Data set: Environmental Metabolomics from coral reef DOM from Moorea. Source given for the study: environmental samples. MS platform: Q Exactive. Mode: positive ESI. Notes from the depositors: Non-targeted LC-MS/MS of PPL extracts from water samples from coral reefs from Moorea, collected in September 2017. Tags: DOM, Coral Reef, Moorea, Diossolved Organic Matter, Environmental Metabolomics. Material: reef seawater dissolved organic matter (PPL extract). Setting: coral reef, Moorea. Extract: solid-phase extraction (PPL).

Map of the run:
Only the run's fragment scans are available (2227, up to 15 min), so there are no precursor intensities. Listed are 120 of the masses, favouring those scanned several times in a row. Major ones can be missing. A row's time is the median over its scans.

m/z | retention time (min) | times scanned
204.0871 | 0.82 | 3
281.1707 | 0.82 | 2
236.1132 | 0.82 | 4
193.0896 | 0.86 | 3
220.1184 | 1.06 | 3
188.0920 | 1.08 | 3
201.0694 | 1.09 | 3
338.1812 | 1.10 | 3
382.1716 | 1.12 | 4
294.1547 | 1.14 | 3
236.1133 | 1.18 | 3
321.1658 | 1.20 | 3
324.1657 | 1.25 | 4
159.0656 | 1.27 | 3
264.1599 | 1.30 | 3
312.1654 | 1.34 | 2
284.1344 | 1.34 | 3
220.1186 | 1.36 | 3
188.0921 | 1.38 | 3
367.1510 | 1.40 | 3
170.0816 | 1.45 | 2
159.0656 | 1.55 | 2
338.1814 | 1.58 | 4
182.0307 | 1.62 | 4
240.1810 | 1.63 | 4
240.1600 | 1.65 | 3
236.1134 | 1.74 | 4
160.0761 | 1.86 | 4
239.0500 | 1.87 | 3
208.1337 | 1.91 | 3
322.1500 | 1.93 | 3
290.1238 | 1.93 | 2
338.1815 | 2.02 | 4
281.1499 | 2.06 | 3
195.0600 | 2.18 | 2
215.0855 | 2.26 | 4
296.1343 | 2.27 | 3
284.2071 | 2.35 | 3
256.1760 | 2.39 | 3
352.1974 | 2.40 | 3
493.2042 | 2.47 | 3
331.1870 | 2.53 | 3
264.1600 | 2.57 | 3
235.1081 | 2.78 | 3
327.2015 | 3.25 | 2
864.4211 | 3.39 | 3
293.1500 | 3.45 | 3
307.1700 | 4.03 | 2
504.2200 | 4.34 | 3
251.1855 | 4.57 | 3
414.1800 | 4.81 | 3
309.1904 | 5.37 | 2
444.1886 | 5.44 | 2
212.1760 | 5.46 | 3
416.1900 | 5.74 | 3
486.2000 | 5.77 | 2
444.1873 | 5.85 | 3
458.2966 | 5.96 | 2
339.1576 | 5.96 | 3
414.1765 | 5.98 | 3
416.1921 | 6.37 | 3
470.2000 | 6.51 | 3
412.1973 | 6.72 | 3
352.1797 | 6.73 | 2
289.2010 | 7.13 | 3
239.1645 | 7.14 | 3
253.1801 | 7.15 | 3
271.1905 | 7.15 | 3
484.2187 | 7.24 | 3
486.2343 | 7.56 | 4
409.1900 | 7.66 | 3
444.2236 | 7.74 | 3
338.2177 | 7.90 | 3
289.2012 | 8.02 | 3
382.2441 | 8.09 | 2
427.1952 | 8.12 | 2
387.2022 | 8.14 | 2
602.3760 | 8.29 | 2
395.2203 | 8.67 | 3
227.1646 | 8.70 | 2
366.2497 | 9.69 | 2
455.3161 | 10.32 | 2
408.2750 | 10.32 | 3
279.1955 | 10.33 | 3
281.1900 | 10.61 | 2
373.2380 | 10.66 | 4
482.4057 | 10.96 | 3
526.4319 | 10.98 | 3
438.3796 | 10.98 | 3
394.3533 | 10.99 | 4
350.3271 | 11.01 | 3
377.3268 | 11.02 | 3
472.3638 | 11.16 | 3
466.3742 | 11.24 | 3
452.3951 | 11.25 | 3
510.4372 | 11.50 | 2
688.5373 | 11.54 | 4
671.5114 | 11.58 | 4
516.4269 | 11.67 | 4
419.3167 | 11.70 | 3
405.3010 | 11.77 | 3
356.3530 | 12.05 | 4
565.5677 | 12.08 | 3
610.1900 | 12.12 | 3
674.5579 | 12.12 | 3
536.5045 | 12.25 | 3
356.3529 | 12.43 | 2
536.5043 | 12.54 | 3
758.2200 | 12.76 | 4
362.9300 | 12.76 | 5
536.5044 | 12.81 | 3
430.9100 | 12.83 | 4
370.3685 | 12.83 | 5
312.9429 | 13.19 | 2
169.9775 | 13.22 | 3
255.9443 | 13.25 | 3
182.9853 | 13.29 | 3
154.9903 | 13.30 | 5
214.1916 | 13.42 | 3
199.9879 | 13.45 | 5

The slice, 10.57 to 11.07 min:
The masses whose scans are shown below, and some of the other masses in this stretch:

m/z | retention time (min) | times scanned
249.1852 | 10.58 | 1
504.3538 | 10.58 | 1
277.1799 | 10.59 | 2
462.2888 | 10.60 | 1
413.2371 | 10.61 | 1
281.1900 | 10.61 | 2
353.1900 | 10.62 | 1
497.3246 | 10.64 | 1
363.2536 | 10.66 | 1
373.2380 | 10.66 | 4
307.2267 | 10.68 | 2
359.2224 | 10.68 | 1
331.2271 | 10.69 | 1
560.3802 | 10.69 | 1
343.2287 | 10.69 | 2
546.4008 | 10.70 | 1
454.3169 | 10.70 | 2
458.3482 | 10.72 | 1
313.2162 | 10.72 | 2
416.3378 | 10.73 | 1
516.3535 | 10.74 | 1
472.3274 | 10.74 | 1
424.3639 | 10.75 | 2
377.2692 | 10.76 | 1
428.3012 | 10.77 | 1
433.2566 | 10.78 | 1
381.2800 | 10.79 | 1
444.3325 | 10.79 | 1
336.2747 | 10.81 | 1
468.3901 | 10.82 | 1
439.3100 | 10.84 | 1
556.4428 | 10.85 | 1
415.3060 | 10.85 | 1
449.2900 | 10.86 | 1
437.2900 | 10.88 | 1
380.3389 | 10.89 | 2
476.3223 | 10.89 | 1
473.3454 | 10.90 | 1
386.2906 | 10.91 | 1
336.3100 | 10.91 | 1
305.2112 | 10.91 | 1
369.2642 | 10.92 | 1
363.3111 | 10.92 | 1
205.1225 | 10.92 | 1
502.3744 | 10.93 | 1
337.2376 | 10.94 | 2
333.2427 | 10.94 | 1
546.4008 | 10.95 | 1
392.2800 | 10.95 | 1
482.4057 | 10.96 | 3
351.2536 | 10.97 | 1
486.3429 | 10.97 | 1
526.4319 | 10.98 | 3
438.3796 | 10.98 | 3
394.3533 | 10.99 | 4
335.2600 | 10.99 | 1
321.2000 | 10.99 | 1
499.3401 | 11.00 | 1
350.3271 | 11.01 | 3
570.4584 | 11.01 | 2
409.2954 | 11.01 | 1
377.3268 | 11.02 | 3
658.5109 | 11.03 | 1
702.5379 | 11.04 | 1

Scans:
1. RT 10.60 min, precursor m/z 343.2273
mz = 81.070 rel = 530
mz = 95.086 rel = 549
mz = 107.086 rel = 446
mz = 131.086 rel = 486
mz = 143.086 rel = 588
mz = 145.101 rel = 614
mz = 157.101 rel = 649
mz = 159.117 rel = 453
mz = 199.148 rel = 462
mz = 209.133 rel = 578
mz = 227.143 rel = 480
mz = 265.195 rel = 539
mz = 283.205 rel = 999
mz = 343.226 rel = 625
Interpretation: The ion is C22H31O3+.
Peak formulas, by exact mass: m/z 81.070 C6H9+; m/z 95.086 C7H11+; m/z 107.086 C8H11+; m/z 131.086 C10H11+; m/z 143.086 C11H11+; m/z 145.101 C11H13+; m/z 157.101 C12H13+; m/z 159.117 C12H15+; m/z 199.148 C15H19+; m/z 209.133 C16H17+; m/z 227.143 C16H19O+; m/z 265.195 C20H25+ (loss of C2H6O3); m/z 283.205 C20H27O+ (loss of C2H4O2); m/z 343.226 precursor

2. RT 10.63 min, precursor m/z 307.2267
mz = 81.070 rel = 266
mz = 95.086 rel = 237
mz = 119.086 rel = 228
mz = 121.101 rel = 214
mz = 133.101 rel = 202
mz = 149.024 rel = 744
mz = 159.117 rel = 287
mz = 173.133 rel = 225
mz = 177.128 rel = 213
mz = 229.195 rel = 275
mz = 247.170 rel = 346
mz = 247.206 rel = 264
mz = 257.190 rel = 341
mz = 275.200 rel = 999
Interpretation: Likely formula C19H30O3 ([M+H]+, ion C19H31O3+).
Peak formulas, by exact mass: m/z 81.070 C6H9+; m/z 95.086 C7H11+; m/z 119.086 C9H11+; m/z 121.101 C9H13+; m/z 133.101 C10H13+; m/z 159.117 C12H15+; m/z 173.133 C13H17+; m/z 177.128 C12H17O+; m/z 229.195 C17H25+ (loss of C2H6O3); m/z 247.170 C16H23O2+ (loss of C3H8O); m/z 247.206 C17H27O+ (loss of C2H4O2); m/z 257.190 C18H25O+; m/z 275.200 C18H27O2+ (loss of CH4O)

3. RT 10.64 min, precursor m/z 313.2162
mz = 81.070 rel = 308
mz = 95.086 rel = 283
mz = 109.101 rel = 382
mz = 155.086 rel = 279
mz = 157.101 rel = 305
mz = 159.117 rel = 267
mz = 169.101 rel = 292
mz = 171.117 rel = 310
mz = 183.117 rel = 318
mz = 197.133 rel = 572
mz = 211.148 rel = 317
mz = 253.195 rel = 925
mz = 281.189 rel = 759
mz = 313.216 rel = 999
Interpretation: The ion is C21H29O2+.
Peak formulas, by exact mass: m/z 81.070 C6H9+; m/z 95.086 C7H11+; m/z 109.101 C8H13+; m/z 155.086 C12H11+; m/z 157.101 C12H13+; m/z 159.117 C12H15+; m/z 169.101 C13H13+; m/z 171.117 C13H15+; m/z 183.117 C14H15+; m/z 197.133 C15H17+; m/z 211.148 C16H19+; m/z 253.195 C19H25+ (loss of C2H4O2); m/z 281.189 C20H25O+ (loss of CH4O); m/z 313.216 precursor

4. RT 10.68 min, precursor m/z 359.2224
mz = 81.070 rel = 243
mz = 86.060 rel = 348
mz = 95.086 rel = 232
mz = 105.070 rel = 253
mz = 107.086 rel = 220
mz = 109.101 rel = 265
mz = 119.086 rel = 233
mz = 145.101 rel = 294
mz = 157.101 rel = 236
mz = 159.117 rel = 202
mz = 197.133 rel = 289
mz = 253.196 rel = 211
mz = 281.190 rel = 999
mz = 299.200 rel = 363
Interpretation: The ion is C22H31O4+.
Peak formulas, by exact mass: m/z 81.070 C6H9+; m/z 95.086 C7H11+; m/z 105.070 C8H9+; m/z 107.086 C8H11+; m/z 109.101 C8H13+; m/z 119.086 C9H11+; m/z 145.101 C11H13+; m/z 157.101 C12H13+; m/z 159.117 C12H15+; m/z 197.133 C15H17+; m/z 253.196 C19H25+; m/z 281.190 C20H25O+ (loss of C2H6O3); m/z 299.200 C20H27O2+ (loss of C2H4O2)

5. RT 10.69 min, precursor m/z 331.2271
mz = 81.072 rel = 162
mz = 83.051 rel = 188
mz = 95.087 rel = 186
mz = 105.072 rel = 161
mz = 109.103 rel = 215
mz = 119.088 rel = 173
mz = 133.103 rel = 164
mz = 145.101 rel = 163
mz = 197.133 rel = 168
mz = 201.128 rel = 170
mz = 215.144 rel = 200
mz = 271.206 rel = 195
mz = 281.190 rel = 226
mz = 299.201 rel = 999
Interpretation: The ion is C21H31O3+.
Peak formulas, by exact mass: m/z 145.101 C11H13+; m/z 197.133 C15H17+; m/z 201.128 C14H17O+; m/z 215.144 C15H19O+; m/z 271.206 C19H27O+ (loss of C2H4O2); m/z 281.190 C20H25O+; m/z 299.201 C20H27O2+ (loss of CH4O)

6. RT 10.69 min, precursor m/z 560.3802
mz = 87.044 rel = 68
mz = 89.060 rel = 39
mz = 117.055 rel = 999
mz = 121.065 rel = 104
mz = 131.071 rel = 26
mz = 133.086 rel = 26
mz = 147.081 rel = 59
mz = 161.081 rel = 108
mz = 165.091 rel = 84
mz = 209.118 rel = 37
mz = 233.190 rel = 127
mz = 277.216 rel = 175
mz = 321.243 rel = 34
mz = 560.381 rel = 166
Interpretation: Likely formula C29H50O9 ([M+NH4]+, ion C29H54NO9+). Likely class: Benzene and substituted derivatives.
Peak formulas, by exact mass: m/z 87.044 C4H7O2+; m/z 117.055 C5H9O3+; m/z 121.065 C8H9O+; m/z 147.081 C10H11O+; m/z 161.081 C7H13O4+; m/z 165.091 C10H13O2+; m/z 233.190 C16H25O+; m/z 277.216 C18H29O2+; m/z 560.381 precursor
Possible structures for C29H50O9 [M+NH4]+ (probability): 0.22 COC(=O)COCCOCCOCCOCCOCCOCCOc1ccc(C(C)(C)CC(C)(C)C)cc1 (in silico); 0.04 CCCCCCCCc1ccc(OCCOCCOCCOCCOCCOCCOCC(=O)OC)cc1; 0.74 not listed

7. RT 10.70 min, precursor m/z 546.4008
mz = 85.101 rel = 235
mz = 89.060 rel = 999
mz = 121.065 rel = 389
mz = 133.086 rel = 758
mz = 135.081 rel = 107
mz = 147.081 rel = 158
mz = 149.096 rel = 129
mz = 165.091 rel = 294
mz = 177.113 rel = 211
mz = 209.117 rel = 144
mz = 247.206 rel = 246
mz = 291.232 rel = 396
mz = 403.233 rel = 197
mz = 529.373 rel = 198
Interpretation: The ion is C29H56NO8+.
Peak formulas, by exact mass: m/z 85.101 C6H13+; m/z 121.065 C8H9O+; m/z 135.081 C9H11O+; m/z 147.081 C10H11O+; m/z 149.096 C10H13O+; m/z 165.091 C10H13O2+; m/z 209.117 C12H17O3+; m/z 247.206 C17H27O+; m/z 291.232 C19H31O2+; m/z 403.233 C20H35O8+; m/z 529.373 C29H53O8+ (loss of NH3)

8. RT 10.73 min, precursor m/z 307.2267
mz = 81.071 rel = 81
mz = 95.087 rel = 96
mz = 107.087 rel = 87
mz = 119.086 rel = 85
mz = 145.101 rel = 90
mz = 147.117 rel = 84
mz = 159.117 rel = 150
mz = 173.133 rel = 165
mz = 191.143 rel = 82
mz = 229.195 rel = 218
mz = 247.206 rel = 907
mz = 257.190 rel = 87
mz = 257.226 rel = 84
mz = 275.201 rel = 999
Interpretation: Likely formula C19H30O3 ([M+H]+, ion C19H31O3+).
Peak formulas, by exact mass: m/z 119.086 C9H11+; m/z 145.101 C11H13+; m/z 147.117 C11H15+; m/z 159.117 C12H15+; m/z 173.133 C13H17+; m/z 191.143 C13H19O+; m/z 229.195 C17H25+ (loss of C2H6O3); m/z 247.206 C17H27O+ (loss of C2H4O2); m/z 257.190 C18H25O+; m/z 275.201 C18H27O2+ (loss of CH4O)

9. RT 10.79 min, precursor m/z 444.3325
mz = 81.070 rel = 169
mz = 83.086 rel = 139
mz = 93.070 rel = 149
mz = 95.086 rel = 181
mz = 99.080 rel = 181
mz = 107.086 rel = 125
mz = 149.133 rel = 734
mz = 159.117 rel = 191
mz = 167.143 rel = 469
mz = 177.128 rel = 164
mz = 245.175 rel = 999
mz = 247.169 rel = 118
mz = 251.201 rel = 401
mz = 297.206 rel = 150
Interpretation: The ion is C24H46NO6+.
Peak formulas, by exact mass: m/z 81.070 C6H9+; m/z 83.086 C6H11+; m/z 93.070 C7H9+; m/z 95.086 C7H11+; m/z 99.080 C6H11O+; m/z 107.086 C8H11+; m/z 149.133 C11H17+; m/z 159.117 C12H15+; m/z 167.143 C11H19O+; m/z 177.128 C12H17O+; m/z 245.175 C13H25O4+; m/z 251.201 C16H27O2+; m/z 297.206 C17H29O4+

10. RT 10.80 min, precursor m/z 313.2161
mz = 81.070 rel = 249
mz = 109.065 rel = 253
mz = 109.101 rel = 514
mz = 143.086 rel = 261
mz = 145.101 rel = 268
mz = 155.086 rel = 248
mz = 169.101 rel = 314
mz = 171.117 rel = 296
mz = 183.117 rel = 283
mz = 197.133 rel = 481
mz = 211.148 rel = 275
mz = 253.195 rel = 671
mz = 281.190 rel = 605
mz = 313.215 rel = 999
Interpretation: The ion is C21H29O2+.
Peak formulas, by exact mass: m/z 81.070 C6H9+; m/z 109.065 C7H9O+; m/z 109.101 C8H13+; m/z 143.086 C11H11+; m/z 145.101 C11H13+; m/z 155.086 C12H11+; m/z 169.101 C13H13+; m/z 171.117 C13H15+; m/z 183.117 C14H15+; m/z 197.133 C15H17+; m/z 211.148 C16H19+; m/z 253.195 C19H25+ (loss of C2H4O2); m/z 281.190 C20H25O+ (loss of CH4O); m/z 313.215 precursor

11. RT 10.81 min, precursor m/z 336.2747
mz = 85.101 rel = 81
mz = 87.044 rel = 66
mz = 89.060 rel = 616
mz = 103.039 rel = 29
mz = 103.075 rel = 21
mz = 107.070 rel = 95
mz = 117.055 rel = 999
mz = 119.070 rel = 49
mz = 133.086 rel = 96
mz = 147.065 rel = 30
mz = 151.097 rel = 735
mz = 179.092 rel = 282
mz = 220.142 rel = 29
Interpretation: Likely formula C17H34O5 ([M+NH4]+, ion C17H38NO5+).
Peak formulas, by exact mass: m/z 85.101 C6H13+; m/z 87.044 C4H7O2+; m/z 107.070 C4H11O3+; m/z 117.055 C5H9O3+; m/z 119.070 C5H11O3+; m/z 151.097 C6H15O4+; m/z 179.092 C7H15O5+
Possible structures for C17H34O5 [M+NH4]+ (probability): 0.22 methyl 2-[2-(2-decoxyethoxy)ethoxy]acetate, CCCCCCCCCCOCCOCCOCC(=O)OC; 0.78 not listed

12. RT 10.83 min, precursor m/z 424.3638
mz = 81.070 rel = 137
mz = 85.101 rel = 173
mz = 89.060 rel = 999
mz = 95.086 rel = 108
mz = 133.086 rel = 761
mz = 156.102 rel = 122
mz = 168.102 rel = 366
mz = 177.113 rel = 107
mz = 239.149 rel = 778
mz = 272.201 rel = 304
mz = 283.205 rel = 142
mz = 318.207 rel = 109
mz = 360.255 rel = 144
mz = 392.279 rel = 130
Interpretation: The ion is C22H50NO6+. Likely class: Organooxygen compounds.
Peak formulas, by exact mass: m/z 81.070 C6H9+; m/z 85.101 C6H13+; m/z 95.086 C7H11+; m/z 156.102 C8H14NO2+; m/z 168.102 C9H14NO2+; m/z 239.149 C10H23O6+

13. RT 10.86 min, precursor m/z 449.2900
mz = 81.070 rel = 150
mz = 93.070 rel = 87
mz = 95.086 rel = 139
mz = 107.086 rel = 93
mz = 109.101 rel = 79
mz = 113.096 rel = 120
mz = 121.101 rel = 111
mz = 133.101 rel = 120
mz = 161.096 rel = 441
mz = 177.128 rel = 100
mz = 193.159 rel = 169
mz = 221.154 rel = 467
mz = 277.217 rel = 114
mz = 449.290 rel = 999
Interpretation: The ion is C26H41O6+.
Peak formulas, by exact mass: m/z 81.070 C6H9+; m/z 93.070 C7H9+; m/z 95.086 C7H11+; m/z 107.086 C8H11+; m/z 109.101 C8H13+; m/z 113.096 C7H13O+; m/z 121.101 C9H13+; m/z 133.101 C10H13+; m/z 161.096 C11H13O+; m/z 177.128 C12H17O+; m/z 193.159 C13H21O+; m/z 221.154 C14H21O2+; m/z 277.217 C18H29O2+; m/z 449.290 precursor

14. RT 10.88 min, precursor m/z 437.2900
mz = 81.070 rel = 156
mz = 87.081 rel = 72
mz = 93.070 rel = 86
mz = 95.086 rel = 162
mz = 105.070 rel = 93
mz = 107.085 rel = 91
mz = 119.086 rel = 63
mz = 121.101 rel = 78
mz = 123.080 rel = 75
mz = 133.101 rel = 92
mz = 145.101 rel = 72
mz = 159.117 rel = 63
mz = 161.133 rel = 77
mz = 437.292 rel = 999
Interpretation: Best ion formula, uncertain: C25H41O6+.
Peak formulas, by exact mass: m/z 81.070 C6H9+; m/z 87.081 C5H11O+; m/z 93.070 C7H9+; m/z 95.086 C7H11+; m/z 105.070 C8H9+; m/z 107.085 C8H11+; m/z 119.086 C9H11+; m/z 121.101 C9H13+; m/z 123.080 C8H11O+; m/z 133.101 C10H13+; m/z 145.101 C11H13+; m/z 159.117 C12H15+; m/z 161.133 C12H17+; m/z 437.292 precursor

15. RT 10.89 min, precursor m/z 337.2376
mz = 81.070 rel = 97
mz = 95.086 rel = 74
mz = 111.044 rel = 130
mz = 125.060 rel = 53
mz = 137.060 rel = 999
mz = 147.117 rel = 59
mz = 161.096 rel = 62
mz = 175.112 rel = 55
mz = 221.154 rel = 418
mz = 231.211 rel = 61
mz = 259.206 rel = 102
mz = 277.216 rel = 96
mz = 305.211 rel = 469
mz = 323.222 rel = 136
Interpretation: The ion is C20H33O4+.
Peak formulas, by exact mass: m/z 81.070 C6H9+; m/z 95.086 C7H11+; m/z 111.044 C6H7O2+; m/z 125.060 C7H9O2+; m/z 137.060 C8H9O2+; m/z 147.117 C11H15+; m/z 161.096 C11H13O+; m/z 175.112 C12H15O+; m/z 221.154 C14H21O2+; m/z 231.211 C17H27+; m/z 259.206 C18H27O+ (loss of C2H6O3); m/z 277.216 C18H29O2+ (loss of C2H4O2); m/z 305.211 C19H29O3+ (loss of CH4O); m/z 323.222 C19H31O4+ (loss of CH2)

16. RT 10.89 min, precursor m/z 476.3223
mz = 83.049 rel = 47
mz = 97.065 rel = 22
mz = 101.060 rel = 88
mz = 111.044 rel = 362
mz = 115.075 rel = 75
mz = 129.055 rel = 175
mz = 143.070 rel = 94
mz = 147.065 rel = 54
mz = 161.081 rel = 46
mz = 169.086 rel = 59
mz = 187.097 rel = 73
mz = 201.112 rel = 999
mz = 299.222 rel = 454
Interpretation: The ion is C24H46NO8+.
Peak formulas, by exact mass: m/z 83.049 C5H7O+; m/z 101.060 C5H9O2+; m/z 111.044 C6H7O2+; m/z 115.075 C6H11O2+; m/z 129.055 C6H9O3+; m/z 143.070 C7H11O3+; m/z 147.065 C6H11O4+; m/z 161.081 C7H13O4+; m/z 169.086 C9H13O3+; m/z 187.097 C9H15O4+; m/z 201.112 C10H17O4+; m/z 299.222 C17H31O4+

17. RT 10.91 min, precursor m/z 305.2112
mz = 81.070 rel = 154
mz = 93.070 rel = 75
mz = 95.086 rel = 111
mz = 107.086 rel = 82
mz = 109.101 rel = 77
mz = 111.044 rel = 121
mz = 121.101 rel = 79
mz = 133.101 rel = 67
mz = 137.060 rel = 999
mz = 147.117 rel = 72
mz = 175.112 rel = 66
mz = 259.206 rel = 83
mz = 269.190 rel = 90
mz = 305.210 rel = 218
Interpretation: The ion is C19H29O3+.
Peak formulas, by exact mass: m/z 81.070 C6H9+; m/z 93.070 C7H9+; m/z 95.086 C7H11+; m/z 107.086 C8H11+; m/z 109.101 C8H13+; m/z 111.044 C6H7O2+; m/z 121.101 C9H13+; m/z 133.101 C10H13+; m/z 137.060 C8H9O2+; m/z 147.117 C11H15+; m/z 175.112 C12H15O+; m/z 259.206 C18H27O+ (loss of CH2O2); m/z 269.190 C19H25O+ (loss of 2 H2O); m/z 305.210 precursor

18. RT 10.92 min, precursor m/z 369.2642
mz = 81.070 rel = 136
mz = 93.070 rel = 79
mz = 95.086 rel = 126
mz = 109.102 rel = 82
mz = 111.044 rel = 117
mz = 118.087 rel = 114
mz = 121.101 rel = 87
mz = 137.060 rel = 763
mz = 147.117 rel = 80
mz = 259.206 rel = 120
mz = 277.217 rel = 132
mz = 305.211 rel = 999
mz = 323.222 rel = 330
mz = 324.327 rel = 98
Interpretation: Likely formula C21H36O5 ([M+H]+, ion C21H37O5+).
Peak formulas, by exact mass: m/z 81.070 C6H9+; m/z 93.070 C7H9+; m/z 95.086 C7H11+; m/z 109.102 C8H13+; m/z 111.044 C6H7O2+; m/z 121.101 C9H13+; m/z 137.060 C8H9O2+; m/z 147.117 C11H15+; m/z 259.206 C18H27O+; m/z 277.217 C18H29O2+ (loss of C3H8O3); m/z 305.211 C19H29O3+; m/z 323.222 C19H31O4+ (loss of C2H6O)

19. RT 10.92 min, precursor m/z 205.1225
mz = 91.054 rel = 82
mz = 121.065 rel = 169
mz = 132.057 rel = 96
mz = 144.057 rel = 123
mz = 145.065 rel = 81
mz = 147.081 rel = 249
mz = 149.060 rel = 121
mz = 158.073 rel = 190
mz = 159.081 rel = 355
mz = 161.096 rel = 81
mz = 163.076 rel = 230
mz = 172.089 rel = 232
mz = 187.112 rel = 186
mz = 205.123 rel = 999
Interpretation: The ion is C13H17O2+. May be an in-source fragment.
Peak formulas, by exact mass: m/z 91.054 C7H7+; m/z 121.065 C8H9O+ (loss of C5H8O); m/z 132.057 C9H8O+•; m/z 144.057 C10H8O+•; m/z 145.065 C10H9O+ (loss of C3H8O); m/z 147.081 C10H11O+ (loss of C3H6O); m/z 149.060 C9H9O2+ (loss of C4H8); m/z 158.073 C11H10O+•; m/z 159.081 C11H11O+ (loss of C2H6O); m/z 161.096 C11H13O+ (loss of C2H4O); m/z 163.076 C10H11O2+ (loss of C3H6); m/z 172.089 C12H12O+•; m/z 187.112 C13H15O+ (loss of H2O); m/z 205.123 precursor

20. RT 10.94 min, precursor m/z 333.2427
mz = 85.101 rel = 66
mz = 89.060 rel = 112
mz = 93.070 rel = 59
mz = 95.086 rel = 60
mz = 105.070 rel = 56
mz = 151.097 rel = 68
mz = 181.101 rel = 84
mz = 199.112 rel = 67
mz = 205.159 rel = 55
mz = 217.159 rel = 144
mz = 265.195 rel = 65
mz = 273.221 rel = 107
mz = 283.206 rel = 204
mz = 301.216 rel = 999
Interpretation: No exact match. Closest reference: Prostaglandin A1, CCCCCC(O)C=CC1C=CC(=O)C1CCCCCCC(=O)O ([M+H-H2O]+ 319.2268), shifted by +14.0157 (+CH2). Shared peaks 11, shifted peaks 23. That gives C21H33O3+. Likely change: one more CH2 (methylated form or homolog). The link is tentative.
Peak formulas, by exact mass: m/z 93.070 C7H9+; m/z 95.086 C7H11+; m/z 105.070 C8H9+; m/z 205.159 C14H21O+; m/z 217.159 C15H21O+; m/z 273.221 C19H29O+ (loss of C2H4O2); m/z 283.206 C20H27O+; m/z 301.216 C20H29O2+ (loss of CH4O)

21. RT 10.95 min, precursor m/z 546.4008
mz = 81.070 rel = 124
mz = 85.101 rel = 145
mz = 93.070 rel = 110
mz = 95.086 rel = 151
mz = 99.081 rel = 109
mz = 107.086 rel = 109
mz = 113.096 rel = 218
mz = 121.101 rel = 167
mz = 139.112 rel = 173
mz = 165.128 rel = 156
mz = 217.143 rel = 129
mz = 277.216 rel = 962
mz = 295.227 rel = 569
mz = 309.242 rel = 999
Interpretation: Likely formula C29H52O8 ([M+NH4]+, ion C29H56NO8+).
Peak formulas, by exact mass: m/z 81.070 C6H9+; m/z 85.101 C6H13+; m/z 93.070 C7H9+; m/z 95.086 C7H11+; m/z 99.081 C6H11O+; m/z 107.086 C8H11+; m/z 113.096 C7H13O+; m/z 121.101 C9H13+; m/z 139.112 C9H15O+; m/z 165.128 C11H17O+; m/z 217.143 C11H21O4+; m/z 277.216 C18H29O2+; m/z 295.227 C18H31O3+; m/z 309.242 C19H33O3+

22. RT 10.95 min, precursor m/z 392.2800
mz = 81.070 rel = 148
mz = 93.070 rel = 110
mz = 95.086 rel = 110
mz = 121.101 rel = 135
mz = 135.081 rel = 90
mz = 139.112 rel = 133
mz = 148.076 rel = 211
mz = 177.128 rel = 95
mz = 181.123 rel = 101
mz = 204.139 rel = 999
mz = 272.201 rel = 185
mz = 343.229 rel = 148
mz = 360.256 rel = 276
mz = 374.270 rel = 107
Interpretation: The ion is C23H38NO4+.
Peak formulas, by exact mass: m/z 81.070 C6H9+; m/z 93.070 C7H9+; m/z 95.086 C7H11+; m/z 121.101 C9H13+; m/z 135.081 C9H11O+; m/z 139.112 C9H15O+; m/z 148.076 C9H10NO+; m/z 177.128 C12H17O+; m/z 181.123 C11H17O2+; m/z 204.139 C13H18NO+; m/z 272.201 C18H26NO+; m/z 374.270 C23H36NO3+ (loss of H2O)

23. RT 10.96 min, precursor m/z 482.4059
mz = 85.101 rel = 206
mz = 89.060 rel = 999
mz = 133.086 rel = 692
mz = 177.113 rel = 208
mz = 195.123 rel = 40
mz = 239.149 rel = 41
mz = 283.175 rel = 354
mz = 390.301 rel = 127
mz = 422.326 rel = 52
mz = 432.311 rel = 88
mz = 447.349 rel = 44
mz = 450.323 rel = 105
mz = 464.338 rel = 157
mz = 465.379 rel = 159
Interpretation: Likely formula C25H52O7 ([M+NH4]+, ion C25H56NO7+). Likely class: Organooxygen compounds.
Peak formulas, by exact mass: m/z 85.101 C6H13+; m/z 195.123 C8H19O5+; m/z 239.149 C10H23O6+; m/z 283.175 C12H27O7+; m/z 465.379 C25H53O7+ (loss of NH3)

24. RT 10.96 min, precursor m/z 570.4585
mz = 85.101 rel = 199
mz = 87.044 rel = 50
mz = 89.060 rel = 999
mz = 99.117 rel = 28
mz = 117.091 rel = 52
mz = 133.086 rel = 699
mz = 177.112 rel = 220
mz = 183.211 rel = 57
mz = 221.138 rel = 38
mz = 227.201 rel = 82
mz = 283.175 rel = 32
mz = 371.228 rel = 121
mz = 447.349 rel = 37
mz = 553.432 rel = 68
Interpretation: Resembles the [M+NH4]+ spectrum of Polidocanol (CCCCCCCCCCCCOCCOCCOCCOCCOCCOCCOCCOCCOCCO, m/z 600.4681); the precursor differs by -CH2O. (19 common, 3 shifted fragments) That gives C29H60O9 ([M+NH4]+). The formula is firmer than the structure.
Peak formulas, by exact mass: m/z 85.101 C6H13+; m/z 87.044 C4H7O2+; m/z 89.060 C4H9O2+; m/z 99.117 C7H15+; m/z 117.091 C6H13O2+; m/z 133.086 C6H13O3+; m/z 177.112 C8H17O4+; m/z 183.211 C13H27+; m/z 221.138 C10H21O5+; m/z 283.175 C12H27O7+; m/z 371.228 C16H35O9+; m/z 553.432 C29H61O9+ (loss of NH3)

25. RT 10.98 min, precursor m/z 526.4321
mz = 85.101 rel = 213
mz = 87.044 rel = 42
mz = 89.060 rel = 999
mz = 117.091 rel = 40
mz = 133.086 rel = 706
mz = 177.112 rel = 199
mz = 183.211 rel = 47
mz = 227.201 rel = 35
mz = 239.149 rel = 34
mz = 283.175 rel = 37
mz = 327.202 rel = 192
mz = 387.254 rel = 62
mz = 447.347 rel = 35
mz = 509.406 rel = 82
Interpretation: Likely formula C27H56O8 ([M+NH4]+, ion C27H60NO8+). Likely class: Organooxygen compounds.
Peak formulas, by exact mass: m/z 85.101 C6H13+; m/z 87.044 C4H7O2+; m/z 117.091 C6H13O2+; m/z 183.211 C13H27+; m/z 327.202 C14H31O8+; m/z 509.406 C27H57O8+ (loss of NH3)
Possible structures for C27H56O8 [M+NH4]+ (probability): 0.19 CCCCCCCCCCCCCOCCOCCOCCOCCOCCOCCOCCO; 0.10 CCCCCCCCCCCC(C)OCCOCCOCCOCCOCCOCCOCCO (in silico); 0.71 not listed

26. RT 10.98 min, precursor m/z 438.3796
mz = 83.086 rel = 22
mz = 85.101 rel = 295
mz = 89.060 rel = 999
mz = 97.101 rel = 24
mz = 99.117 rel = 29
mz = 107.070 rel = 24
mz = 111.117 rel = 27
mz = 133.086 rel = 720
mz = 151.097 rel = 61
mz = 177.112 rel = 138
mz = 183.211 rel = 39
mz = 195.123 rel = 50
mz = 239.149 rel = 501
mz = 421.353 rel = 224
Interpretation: Likely formula C23H48O6 ([M+NH4]+, ion C23H52NO6+). Likely class: Organooxygen compounds.
Peak formulas, by exact mass: m/z 85.101 C6H13+; m/z 151.097 C6H15O4+; m/z 195.123 C8H19O5+; m/z 239.149 C10H23O6+; m/z 421.353 C23H49O6+ (loss of NH3)

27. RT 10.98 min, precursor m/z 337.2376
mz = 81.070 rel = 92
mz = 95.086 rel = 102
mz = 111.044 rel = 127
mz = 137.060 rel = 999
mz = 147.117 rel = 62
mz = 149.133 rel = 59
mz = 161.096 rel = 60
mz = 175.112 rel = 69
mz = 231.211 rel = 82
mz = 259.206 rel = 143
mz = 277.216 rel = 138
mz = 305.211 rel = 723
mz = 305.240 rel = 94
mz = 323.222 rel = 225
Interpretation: Likely formula C20H32O4 ([M+H]+, ion C20H33O4+).
Peak formulas, by exact mass: m/z 81.070 C6H9+; m/z 95.086 C7H11+; m/z 111.044 C6H7O2+; m/z 137.060 C8H9O2+; m/z 147.117 C11H15+; m/z 149.133 C11H17+; m/z 161.096 C11H13O+; m/z 175.112 C12H15O+; m/z 231.211 C17H27+; m/z 259.206 C18H27O+ (loss of C2H6O3); m/z 277.216 C18H29O2+ (loss of C2H4O2); m/z 305.211 C19H29O3+ (loss of CH4O); m/z 323.222 C19H31O4+ (loss of CH2)

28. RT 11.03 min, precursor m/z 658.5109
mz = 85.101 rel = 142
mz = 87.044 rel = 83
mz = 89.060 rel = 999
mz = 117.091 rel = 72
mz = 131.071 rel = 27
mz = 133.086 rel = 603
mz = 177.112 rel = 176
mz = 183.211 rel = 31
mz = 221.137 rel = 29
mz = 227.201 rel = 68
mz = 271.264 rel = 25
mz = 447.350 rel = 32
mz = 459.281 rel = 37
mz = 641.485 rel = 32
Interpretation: Level 3: related to the [M+NH4]+ ion of Polidocanol, CCCCCCCCCCCCOCCOCCOCCOCCOCCOCCOCCOCCOCCO, with +C3H6O (+58.0419 Da). (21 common, 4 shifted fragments) Formula C33H68O11, [M+NH4]+. The scaffold is a hypothesis.
Peak formulas, by exact mass: m/z 85.101 C6H13+; m/z 87.044 C4H7O2+; m/z 89.060 C4H9O2+; m/z 117.091 C6H13O2+; m/z 131.071 C6H11O3+; m/z 133.086 C6H13O3+; m/z 177.112 C8H17O4+; m/z 271.264 C17H35O2+; m/z 641.485 C33H69O11+ (loss of NH3)

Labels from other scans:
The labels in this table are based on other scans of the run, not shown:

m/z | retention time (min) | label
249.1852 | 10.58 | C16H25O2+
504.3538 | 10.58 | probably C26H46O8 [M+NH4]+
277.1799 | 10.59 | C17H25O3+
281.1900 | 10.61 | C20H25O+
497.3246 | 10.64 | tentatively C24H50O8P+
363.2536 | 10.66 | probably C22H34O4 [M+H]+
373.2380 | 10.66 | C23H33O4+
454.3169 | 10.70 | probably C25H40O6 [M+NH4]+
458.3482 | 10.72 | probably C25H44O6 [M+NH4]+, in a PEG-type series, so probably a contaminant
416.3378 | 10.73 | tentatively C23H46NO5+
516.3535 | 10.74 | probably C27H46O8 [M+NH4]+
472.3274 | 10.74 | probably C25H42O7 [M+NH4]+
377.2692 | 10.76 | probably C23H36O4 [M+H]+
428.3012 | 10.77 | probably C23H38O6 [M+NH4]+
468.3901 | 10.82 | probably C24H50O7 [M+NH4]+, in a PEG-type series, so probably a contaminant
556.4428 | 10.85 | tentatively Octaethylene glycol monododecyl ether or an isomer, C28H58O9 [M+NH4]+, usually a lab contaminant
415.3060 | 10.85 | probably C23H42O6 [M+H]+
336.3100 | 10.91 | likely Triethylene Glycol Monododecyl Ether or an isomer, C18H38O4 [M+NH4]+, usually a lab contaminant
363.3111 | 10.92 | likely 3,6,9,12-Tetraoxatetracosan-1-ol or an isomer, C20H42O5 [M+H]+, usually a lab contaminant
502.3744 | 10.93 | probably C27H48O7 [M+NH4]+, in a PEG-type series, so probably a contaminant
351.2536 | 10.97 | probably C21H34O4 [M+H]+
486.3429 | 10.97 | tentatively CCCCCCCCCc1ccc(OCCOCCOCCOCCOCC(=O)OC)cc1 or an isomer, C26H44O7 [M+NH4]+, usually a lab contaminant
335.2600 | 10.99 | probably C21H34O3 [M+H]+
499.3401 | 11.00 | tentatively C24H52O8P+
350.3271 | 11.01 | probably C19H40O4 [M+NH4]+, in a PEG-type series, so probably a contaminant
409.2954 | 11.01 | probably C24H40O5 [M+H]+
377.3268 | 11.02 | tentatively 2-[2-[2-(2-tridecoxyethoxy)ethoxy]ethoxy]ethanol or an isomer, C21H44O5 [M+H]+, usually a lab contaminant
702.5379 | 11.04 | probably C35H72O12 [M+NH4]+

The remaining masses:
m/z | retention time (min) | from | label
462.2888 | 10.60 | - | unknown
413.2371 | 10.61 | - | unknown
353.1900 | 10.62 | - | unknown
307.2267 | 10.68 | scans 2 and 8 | probably C19H30O3 [M+H]+
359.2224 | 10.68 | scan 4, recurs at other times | C22H31O4+ (perhaps background, or a peak's tail)
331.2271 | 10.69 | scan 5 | C21H31O3+
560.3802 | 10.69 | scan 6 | probably C29H50O9 [M+NH4]+
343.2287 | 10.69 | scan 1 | C22H31O3+
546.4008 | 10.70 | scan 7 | C29H56NO8+, in a PEG-type series, so probably a contaminant
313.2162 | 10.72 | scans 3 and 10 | C21H29O2+
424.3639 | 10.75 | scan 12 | C22H50NO6+, in a PEG-type series, so probably a contaminant
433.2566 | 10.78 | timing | probably [M+Na]+ of the molecule that gives 428.3012 (C23H38O6)
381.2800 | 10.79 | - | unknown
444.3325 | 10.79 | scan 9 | C24H46NO6+
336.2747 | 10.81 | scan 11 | probably C17H34O5 [M+NH4]+
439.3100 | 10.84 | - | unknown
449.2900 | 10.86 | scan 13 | C26H41O6+
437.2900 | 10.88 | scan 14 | tentatively C25H41O6+
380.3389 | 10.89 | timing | probably [M+NH4]+ of the molecule that gives 363.3111 (likely 3,6,9,12-Tetraoxatetracosan-1-ol or an isomer), usually a lab contaminant
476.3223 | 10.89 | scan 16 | C24H46NO8+
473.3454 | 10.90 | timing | probably [M+Na]+ of the molecule that gives 468.3901 (C24H50O7), in a PEG-type series, so probably a contaminant
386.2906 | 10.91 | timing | probably [M+NH4]+ of the molecule that gives 369.2642 (C21H36O5)
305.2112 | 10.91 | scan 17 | C19H29O3+
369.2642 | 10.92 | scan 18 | probably C21H36O5 [M+H]+
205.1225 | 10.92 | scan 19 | C13H17O2+
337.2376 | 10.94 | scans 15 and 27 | probably C20H32O4 [M+H]+
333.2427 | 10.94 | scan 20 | C21H33O3+
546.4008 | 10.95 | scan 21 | probably C29H52O8 [M+NH4]+, in a PEG-type series, so probably a contaminant
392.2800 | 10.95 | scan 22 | C23H38NO4+
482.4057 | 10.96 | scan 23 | probably C25H52O7 [M+NH4]+, in a PEG-type series, so probably a contaminant
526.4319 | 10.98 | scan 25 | probably C27H56O8 [M+NH4]+, in a PEG-type series, so probably a contaminant
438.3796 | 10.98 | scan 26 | probably C23H48O6 [M+NH4]+, in a PEG-type series, so probably a contaminant
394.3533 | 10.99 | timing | probably [M+NH4]+ of the molecule that gives 377.3268 (C21H44O5), usually a lab contaminant
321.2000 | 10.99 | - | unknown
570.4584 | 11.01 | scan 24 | probably C29H60O9 [M+NH4]+, in a PEG-type series, so probably a contaminant
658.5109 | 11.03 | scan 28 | probably C33H68O11 [M+NH4]+

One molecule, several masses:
- At 10.77 min, 2 masses probably come from one molecule, C23H38O6: 428.3012 [M+NH4]+ and 433.2566 [M+Na]+.
- At 10.82 min, 2 masses probably come from one molecule, C24H50O7, in a PEG-type series, so probably a contaminant: 468.3901 [M+NH4]+ and 473.3454 [M+Na]+.
- At 10.92 min, 2 masses probably come from one molecule, C21H36O5: 369.2642 [M+H]+ and 386.2906 [M+NH4]+.
- At 10.92 min, 2 masses probably come from one molecule, likely 3,6,9,12-Tetraoxatetracosan-1-ol or an isomer (C20H42O5), usually a lab contaminant: 363.3111 [M+H]+ and 380.3389 [M+NH4]+.
- At 11.02 min, 2 masses probably come from one molecule, tentatively 2-[2-[2-(2-tridecoxyethoxy)ethoxy]ethoxy]ethanol or an isomer (C21H44O5), usually a lab contaminant: 377.3268 [M+H]+ and 394.3533 [M+NH4]+.